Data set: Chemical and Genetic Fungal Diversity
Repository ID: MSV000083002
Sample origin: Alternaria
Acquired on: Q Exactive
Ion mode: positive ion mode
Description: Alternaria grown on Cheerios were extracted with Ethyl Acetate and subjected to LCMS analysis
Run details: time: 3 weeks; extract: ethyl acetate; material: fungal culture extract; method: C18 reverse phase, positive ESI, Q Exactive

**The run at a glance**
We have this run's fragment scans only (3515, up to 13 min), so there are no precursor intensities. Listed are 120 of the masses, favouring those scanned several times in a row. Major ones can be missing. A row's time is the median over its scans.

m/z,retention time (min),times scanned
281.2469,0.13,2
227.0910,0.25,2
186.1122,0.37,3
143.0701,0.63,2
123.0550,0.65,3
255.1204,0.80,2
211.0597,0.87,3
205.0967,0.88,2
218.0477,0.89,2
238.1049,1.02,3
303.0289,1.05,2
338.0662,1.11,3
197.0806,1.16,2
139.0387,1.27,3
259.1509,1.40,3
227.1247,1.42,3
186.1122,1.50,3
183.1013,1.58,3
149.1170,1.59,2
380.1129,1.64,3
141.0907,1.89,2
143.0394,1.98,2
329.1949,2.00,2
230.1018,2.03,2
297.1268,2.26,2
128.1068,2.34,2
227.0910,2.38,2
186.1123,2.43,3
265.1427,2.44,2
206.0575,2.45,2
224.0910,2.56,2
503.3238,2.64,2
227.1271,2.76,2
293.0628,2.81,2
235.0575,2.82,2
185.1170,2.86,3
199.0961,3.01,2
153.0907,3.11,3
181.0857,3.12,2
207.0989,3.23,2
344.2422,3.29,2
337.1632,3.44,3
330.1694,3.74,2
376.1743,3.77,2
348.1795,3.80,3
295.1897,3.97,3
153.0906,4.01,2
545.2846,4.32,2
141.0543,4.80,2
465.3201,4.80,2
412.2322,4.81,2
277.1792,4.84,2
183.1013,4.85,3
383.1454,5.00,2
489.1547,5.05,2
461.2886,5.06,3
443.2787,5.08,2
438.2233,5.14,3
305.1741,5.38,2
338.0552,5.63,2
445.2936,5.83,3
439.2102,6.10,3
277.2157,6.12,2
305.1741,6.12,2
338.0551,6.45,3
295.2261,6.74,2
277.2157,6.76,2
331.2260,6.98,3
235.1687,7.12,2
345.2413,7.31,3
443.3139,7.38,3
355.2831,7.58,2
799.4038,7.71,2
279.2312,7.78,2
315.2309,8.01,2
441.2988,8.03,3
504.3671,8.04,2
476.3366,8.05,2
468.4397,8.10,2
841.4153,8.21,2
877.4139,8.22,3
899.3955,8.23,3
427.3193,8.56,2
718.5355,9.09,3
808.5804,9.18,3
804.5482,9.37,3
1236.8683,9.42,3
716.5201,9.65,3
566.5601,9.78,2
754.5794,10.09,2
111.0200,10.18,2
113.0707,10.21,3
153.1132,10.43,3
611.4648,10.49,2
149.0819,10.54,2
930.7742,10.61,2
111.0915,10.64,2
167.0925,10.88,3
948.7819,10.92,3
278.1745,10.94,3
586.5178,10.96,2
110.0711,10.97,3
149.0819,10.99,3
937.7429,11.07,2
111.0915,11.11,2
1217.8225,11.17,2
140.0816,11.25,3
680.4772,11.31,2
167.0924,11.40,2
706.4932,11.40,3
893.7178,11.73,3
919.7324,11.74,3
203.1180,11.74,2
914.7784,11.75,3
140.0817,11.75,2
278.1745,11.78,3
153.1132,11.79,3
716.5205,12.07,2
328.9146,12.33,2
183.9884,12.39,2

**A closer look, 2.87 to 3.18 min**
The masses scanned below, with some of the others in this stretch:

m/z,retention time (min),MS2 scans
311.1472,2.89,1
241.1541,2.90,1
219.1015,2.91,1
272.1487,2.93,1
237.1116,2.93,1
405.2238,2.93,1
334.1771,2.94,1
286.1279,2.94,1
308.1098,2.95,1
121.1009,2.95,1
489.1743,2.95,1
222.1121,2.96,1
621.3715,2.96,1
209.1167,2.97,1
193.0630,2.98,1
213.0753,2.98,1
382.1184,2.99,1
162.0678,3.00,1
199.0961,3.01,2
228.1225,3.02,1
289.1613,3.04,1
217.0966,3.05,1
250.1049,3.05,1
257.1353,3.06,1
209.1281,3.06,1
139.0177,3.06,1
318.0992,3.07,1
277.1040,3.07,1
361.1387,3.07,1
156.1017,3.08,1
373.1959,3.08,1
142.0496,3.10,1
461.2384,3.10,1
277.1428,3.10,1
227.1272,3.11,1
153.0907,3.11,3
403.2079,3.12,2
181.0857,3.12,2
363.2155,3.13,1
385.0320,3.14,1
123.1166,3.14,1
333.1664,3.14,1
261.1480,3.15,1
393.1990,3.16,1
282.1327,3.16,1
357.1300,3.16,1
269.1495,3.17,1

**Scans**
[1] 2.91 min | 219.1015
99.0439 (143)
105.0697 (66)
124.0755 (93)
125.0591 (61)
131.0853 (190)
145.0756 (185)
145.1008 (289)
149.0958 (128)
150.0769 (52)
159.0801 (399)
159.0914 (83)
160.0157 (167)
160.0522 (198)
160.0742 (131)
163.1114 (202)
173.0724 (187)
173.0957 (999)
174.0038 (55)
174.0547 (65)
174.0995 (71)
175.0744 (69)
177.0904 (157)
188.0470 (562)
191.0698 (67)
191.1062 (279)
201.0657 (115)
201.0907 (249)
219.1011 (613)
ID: Composition C13H15O3+; not identified further.

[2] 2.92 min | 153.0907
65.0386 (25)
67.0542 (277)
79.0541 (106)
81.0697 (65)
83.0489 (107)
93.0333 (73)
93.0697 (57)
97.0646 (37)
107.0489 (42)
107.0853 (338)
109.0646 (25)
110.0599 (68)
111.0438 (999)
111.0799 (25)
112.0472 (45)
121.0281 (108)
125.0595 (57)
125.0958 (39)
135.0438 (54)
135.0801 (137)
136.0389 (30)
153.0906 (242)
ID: Composition C9H13O2+; not identified further.

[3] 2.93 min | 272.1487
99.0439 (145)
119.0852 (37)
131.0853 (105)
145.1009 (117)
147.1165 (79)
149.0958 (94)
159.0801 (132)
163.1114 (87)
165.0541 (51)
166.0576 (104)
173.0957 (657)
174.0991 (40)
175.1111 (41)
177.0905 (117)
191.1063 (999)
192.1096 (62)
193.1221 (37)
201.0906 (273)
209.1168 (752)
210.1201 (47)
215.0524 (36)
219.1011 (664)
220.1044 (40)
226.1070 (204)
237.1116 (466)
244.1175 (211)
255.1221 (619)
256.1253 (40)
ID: Composition C13H22NO5+; not identified further.

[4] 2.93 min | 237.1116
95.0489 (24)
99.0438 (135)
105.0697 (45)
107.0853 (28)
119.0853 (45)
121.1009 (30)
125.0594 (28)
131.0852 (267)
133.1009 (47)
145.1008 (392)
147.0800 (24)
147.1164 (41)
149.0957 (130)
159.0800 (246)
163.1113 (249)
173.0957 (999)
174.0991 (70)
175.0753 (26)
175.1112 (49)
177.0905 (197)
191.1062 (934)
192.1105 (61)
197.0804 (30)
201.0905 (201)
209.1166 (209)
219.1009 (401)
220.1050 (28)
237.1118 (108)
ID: Level 3: related to the [M+H]+ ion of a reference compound, CC(C(=O)O)=C1CCC2(C)CCC(=O)C(C)C2C1=O, with -C2H4 (-28.0313 Da). Ion C13H17O4+, neutral C13H16O4. The scaffold is a hypothesis.

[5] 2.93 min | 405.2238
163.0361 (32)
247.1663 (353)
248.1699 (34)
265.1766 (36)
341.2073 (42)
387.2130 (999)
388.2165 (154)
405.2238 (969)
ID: C21H34NaO6+; most likely C21H34O6 as [M+Na]+. No structure assigned.

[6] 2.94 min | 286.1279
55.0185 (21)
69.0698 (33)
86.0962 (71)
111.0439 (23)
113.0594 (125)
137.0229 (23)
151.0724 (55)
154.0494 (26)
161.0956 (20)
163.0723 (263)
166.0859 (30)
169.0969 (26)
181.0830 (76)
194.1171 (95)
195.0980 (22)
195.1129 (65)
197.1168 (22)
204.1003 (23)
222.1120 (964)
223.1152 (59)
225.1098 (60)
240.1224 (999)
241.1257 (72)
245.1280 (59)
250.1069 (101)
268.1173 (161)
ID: C13H20NO6+; most likely C13H19NO6 as [M+H]+. No structure assigned.

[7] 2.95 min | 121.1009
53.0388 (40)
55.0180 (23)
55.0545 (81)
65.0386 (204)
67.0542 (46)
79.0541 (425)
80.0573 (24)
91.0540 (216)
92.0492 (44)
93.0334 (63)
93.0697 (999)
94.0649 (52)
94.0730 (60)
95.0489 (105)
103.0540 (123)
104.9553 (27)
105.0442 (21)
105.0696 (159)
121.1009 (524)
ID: Composition C9H13+; not identified further.

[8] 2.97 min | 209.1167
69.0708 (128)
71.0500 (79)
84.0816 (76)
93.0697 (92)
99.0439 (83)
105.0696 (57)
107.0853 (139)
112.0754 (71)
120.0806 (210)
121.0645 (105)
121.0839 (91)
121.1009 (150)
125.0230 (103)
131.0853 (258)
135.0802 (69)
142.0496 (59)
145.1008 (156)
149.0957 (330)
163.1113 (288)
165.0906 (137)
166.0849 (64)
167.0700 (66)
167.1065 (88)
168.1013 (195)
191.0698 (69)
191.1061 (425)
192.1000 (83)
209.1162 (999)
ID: Level 4: C12H17O3+.

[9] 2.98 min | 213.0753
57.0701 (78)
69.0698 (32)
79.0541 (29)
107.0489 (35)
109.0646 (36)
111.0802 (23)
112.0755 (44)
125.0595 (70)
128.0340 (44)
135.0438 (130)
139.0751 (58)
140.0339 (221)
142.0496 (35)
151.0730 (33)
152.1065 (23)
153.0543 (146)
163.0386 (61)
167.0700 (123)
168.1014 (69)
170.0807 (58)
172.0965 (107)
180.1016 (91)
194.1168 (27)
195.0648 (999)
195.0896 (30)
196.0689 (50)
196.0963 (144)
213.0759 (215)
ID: C10H13O5+; most likely C10H12O5 as [M+H]+. No structure assigned.

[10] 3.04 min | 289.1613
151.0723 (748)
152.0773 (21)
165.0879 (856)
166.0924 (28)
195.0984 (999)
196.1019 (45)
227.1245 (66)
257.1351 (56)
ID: Tentatively COCN(CO)c1nc(N)nc(N(COC)COC)n1 (C10H20N6O4, [M+H]+). Likely class: Organooxygen compounds.
Ranked candidates for C10H20N6O4 [M+H]+:
COCN(CO)c1nc(N)nc(N(COC)COC)n1 (50%)
COCNc1nc(NCOC)nc(N(CO)COC)n1 (13%)
other (37%)

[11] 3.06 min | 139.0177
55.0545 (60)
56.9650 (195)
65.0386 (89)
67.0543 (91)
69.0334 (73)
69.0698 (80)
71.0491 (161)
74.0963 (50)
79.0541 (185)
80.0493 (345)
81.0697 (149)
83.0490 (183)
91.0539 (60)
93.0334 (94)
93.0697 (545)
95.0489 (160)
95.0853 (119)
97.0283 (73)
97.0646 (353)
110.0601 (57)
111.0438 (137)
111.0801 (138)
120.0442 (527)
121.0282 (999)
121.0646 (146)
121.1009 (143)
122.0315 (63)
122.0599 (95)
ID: By mass alone: 65.0386 C5H5+, 55.0545 C4H7+.

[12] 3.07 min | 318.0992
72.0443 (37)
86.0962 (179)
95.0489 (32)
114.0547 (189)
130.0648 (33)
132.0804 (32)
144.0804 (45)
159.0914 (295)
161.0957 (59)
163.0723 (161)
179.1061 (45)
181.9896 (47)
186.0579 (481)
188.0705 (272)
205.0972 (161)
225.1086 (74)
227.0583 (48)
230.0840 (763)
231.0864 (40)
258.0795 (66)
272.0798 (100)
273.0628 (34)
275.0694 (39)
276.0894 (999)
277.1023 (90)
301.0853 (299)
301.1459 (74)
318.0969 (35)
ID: Mass differences fit C2H2O to 276.0894, C5H8O4 to 186.0579. By mass alone: 159.0914 C10H11N2+, 114.0547 C5H8NO2+, 86.0962 C5H12N+. Often a marker: 159.0914 (tryptophan immonium), 86.0962 (leucine or isoleucine immonium); isomers are possible.

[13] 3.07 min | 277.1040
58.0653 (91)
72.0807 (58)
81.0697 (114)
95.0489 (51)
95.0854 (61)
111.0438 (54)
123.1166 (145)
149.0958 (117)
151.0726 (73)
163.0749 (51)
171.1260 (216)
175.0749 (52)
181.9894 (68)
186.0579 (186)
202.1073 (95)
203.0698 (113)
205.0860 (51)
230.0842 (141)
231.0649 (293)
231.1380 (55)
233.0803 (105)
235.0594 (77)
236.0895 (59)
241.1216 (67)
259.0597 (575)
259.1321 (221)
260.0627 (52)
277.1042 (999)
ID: Composition C13H18NaO5+; not identified further. This scan alone may not settle the call.

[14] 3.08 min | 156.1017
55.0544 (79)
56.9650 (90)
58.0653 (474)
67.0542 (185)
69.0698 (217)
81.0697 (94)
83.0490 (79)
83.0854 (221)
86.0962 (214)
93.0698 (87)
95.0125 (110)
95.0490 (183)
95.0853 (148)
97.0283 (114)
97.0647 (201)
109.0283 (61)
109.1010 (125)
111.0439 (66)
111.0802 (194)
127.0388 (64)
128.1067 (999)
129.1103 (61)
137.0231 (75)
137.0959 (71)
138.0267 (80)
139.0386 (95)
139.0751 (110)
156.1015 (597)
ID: Mass differences fit NH3 to 139.0751, CO to 128.1067, CH3NO to 111.0802, C3H9N to 97.0283. Tentatively Bemegride, CCC1(C)CC(=O)NC(=O)C1 or a related isomer (C8H13NO2, [M+H]+).
Ranked candidates for C8H13NO2 [M+H]+:
Bemegride, CCC1(C)CC(=O)NC(=O)C1 (36%)
3,3-diethylpyrrolidine-2,5-dione, CCC1(CC)CC(=O)NC1=O (5%)
other (59%)

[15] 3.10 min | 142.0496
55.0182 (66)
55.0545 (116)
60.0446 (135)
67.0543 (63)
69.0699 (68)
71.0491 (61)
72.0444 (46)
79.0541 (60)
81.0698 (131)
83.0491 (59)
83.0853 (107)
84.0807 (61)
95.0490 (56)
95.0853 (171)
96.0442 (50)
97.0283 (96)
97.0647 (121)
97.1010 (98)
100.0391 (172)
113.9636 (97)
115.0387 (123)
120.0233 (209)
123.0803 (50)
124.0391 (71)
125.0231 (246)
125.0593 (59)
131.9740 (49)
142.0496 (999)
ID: Mass differences fit NH3 to 125.0231, HCN to 115.0387, C2H2O to 100.0391, CH3NO to 97.0283. Tentative composition C6H8NO3+. This scan alone may not settle the call.

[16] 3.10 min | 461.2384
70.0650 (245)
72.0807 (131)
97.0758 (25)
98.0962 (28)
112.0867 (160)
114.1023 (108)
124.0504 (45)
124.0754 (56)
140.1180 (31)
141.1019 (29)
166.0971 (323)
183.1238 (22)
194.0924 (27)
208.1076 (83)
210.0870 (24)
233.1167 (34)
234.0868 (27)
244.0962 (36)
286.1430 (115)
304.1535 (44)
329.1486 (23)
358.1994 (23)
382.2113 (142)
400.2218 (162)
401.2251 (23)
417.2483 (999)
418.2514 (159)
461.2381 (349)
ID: Mass differences fit CO2 to 417.2483. C23H33N4O6+; most likely C23H32N4O6 as [M+H]+. No structure assigned.

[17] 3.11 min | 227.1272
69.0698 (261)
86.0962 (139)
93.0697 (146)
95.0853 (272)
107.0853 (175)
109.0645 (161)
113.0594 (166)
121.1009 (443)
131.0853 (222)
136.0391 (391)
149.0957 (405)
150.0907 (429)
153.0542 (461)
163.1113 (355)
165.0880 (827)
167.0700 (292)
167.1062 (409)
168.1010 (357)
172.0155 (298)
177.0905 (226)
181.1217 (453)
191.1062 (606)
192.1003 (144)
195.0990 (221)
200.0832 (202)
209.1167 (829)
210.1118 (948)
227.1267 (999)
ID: Mass differences fit H2O to 209.1167, 2 H2O to 191.1062, CH2O2 to 181.1217, C2H4O2 to 167.1062. By mass alone: 163.1113 C11H15O+, 153.0542 C8H9O3+, 150.0907 C9H12NO+, 149.0957 C10H13O+, 121.1009 C9H13+.

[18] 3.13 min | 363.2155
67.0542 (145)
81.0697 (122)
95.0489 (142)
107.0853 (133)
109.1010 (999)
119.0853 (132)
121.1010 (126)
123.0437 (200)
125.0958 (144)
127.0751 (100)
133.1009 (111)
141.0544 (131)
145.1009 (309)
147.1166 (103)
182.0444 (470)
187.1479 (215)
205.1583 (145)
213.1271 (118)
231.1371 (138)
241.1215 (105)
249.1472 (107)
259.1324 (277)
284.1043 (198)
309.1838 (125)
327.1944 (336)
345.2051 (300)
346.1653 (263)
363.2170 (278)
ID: Mass differences fit H2O to 345.2051, 2 H2O to 327.1944, 3 H2O to 309.1838. C21H31O5+; most likely C21H30O5 as [M+H]+. No structure assigned.

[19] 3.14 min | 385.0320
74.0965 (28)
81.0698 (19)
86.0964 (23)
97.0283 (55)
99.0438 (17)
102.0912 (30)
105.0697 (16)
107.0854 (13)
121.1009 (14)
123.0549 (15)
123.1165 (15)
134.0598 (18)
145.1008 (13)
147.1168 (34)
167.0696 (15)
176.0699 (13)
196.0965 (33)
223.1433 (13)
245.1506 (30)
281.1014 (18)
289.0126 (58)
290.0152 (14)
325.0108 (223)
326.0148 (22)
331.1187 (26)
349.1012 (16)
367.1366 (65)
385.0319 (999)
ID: Mass differences fit C2H4O2 to 325.0108. Tentative composition C14H16Cl2N2NaO5+. This ion alone may not settle the call.

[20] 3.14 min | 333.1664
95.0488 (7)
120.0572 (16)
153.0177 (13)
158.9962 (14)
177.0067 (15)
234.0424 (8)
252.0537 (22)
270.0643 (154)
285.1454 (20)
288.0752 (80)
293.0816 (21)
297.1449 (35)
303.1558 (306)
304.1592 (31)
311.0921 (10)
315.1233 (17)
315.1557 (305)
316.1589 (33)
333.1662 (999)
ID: Composition C17H26NaO5+; not identified further.

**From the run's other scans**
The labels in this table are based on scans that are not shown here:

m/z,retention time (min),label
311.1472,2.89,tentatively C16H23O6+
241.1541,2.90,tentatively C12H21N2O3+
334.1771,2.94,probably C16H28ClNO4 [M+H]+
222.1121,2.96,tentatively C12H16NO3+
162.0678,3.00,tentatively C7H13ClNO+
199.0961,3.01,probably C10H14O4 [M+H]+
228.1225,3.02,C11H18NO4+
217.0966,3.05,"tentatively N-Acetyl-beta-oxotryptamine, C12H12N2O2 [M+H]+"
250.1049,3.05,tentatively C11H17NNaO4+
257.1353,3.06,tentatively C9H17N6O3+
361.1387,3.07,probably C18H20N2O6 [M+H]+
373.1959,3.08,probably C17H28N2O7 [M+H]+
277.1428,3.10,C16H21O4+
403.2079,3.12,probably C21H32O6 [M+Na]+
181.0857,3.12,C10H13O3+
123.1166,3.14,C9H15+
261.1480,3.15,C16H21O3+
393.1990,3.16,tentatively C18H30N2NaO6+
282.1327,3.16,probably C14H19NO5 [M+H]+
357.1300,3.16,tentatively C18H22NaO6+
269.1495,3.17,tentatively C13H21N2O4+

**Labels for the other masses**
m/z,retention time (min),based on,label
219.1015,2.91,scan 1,C13H15O3+
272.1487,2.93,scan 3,C13H22NO5+
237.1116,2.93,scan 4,probably C13H16O4 [M+H]+
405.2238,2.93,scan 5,probably C21H34O6 [M+Na]+
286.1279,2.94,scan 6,probably C13H19NO6 [M+H]+
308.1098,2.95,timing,probably [M+Na]+ of the molecule that gives 286.1279 (C13H19NO6)
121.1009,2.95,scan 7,C9H13+
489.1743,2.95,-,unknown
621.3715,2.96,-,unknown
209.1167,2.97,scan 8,C12H17O3+
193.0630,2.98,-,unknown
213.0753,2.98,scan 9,probably C10H12O5 [M+H]+
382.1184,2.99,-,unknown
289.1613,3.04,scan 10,"tentatively COCN(CO)c1nc(N)nc(N(COC)COC)n1, C10H20N6O4 [M+H]+, usually a lab contaminant"
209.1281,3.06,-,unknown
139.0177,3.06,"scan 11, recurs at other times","unknown (perhaps background, or a peak's tail)"
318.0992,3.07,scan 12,unknown
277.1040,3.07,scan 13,probably C13H18NaO5+
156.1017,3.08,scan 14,"tentatively Bemegride or an isomer, C8H13NO2 [M+H]+"
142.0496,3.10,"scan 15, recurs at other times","tentatively C6H8NO3+ (perhaps background, or a peak's tail)"
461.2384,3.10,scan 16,probably C23H32N4O6 [M+H]+
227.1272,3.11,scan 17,unknown
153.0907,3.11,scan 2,C9H13O2+
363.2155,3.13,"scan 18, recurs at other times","probably C21H30O5 [M+H]+ (perhaps background, or a peak's tail)"
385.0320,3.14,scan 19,tentatively C14H16Cl2N2NaO5+
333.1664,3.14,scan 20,C17H26NaO5+

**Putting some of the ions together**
- At 2.94 min, 2 masses probably come from one molecule, C13H19NO6: 286.1279 [M+H]+ and 308.1098 [M+Na]+.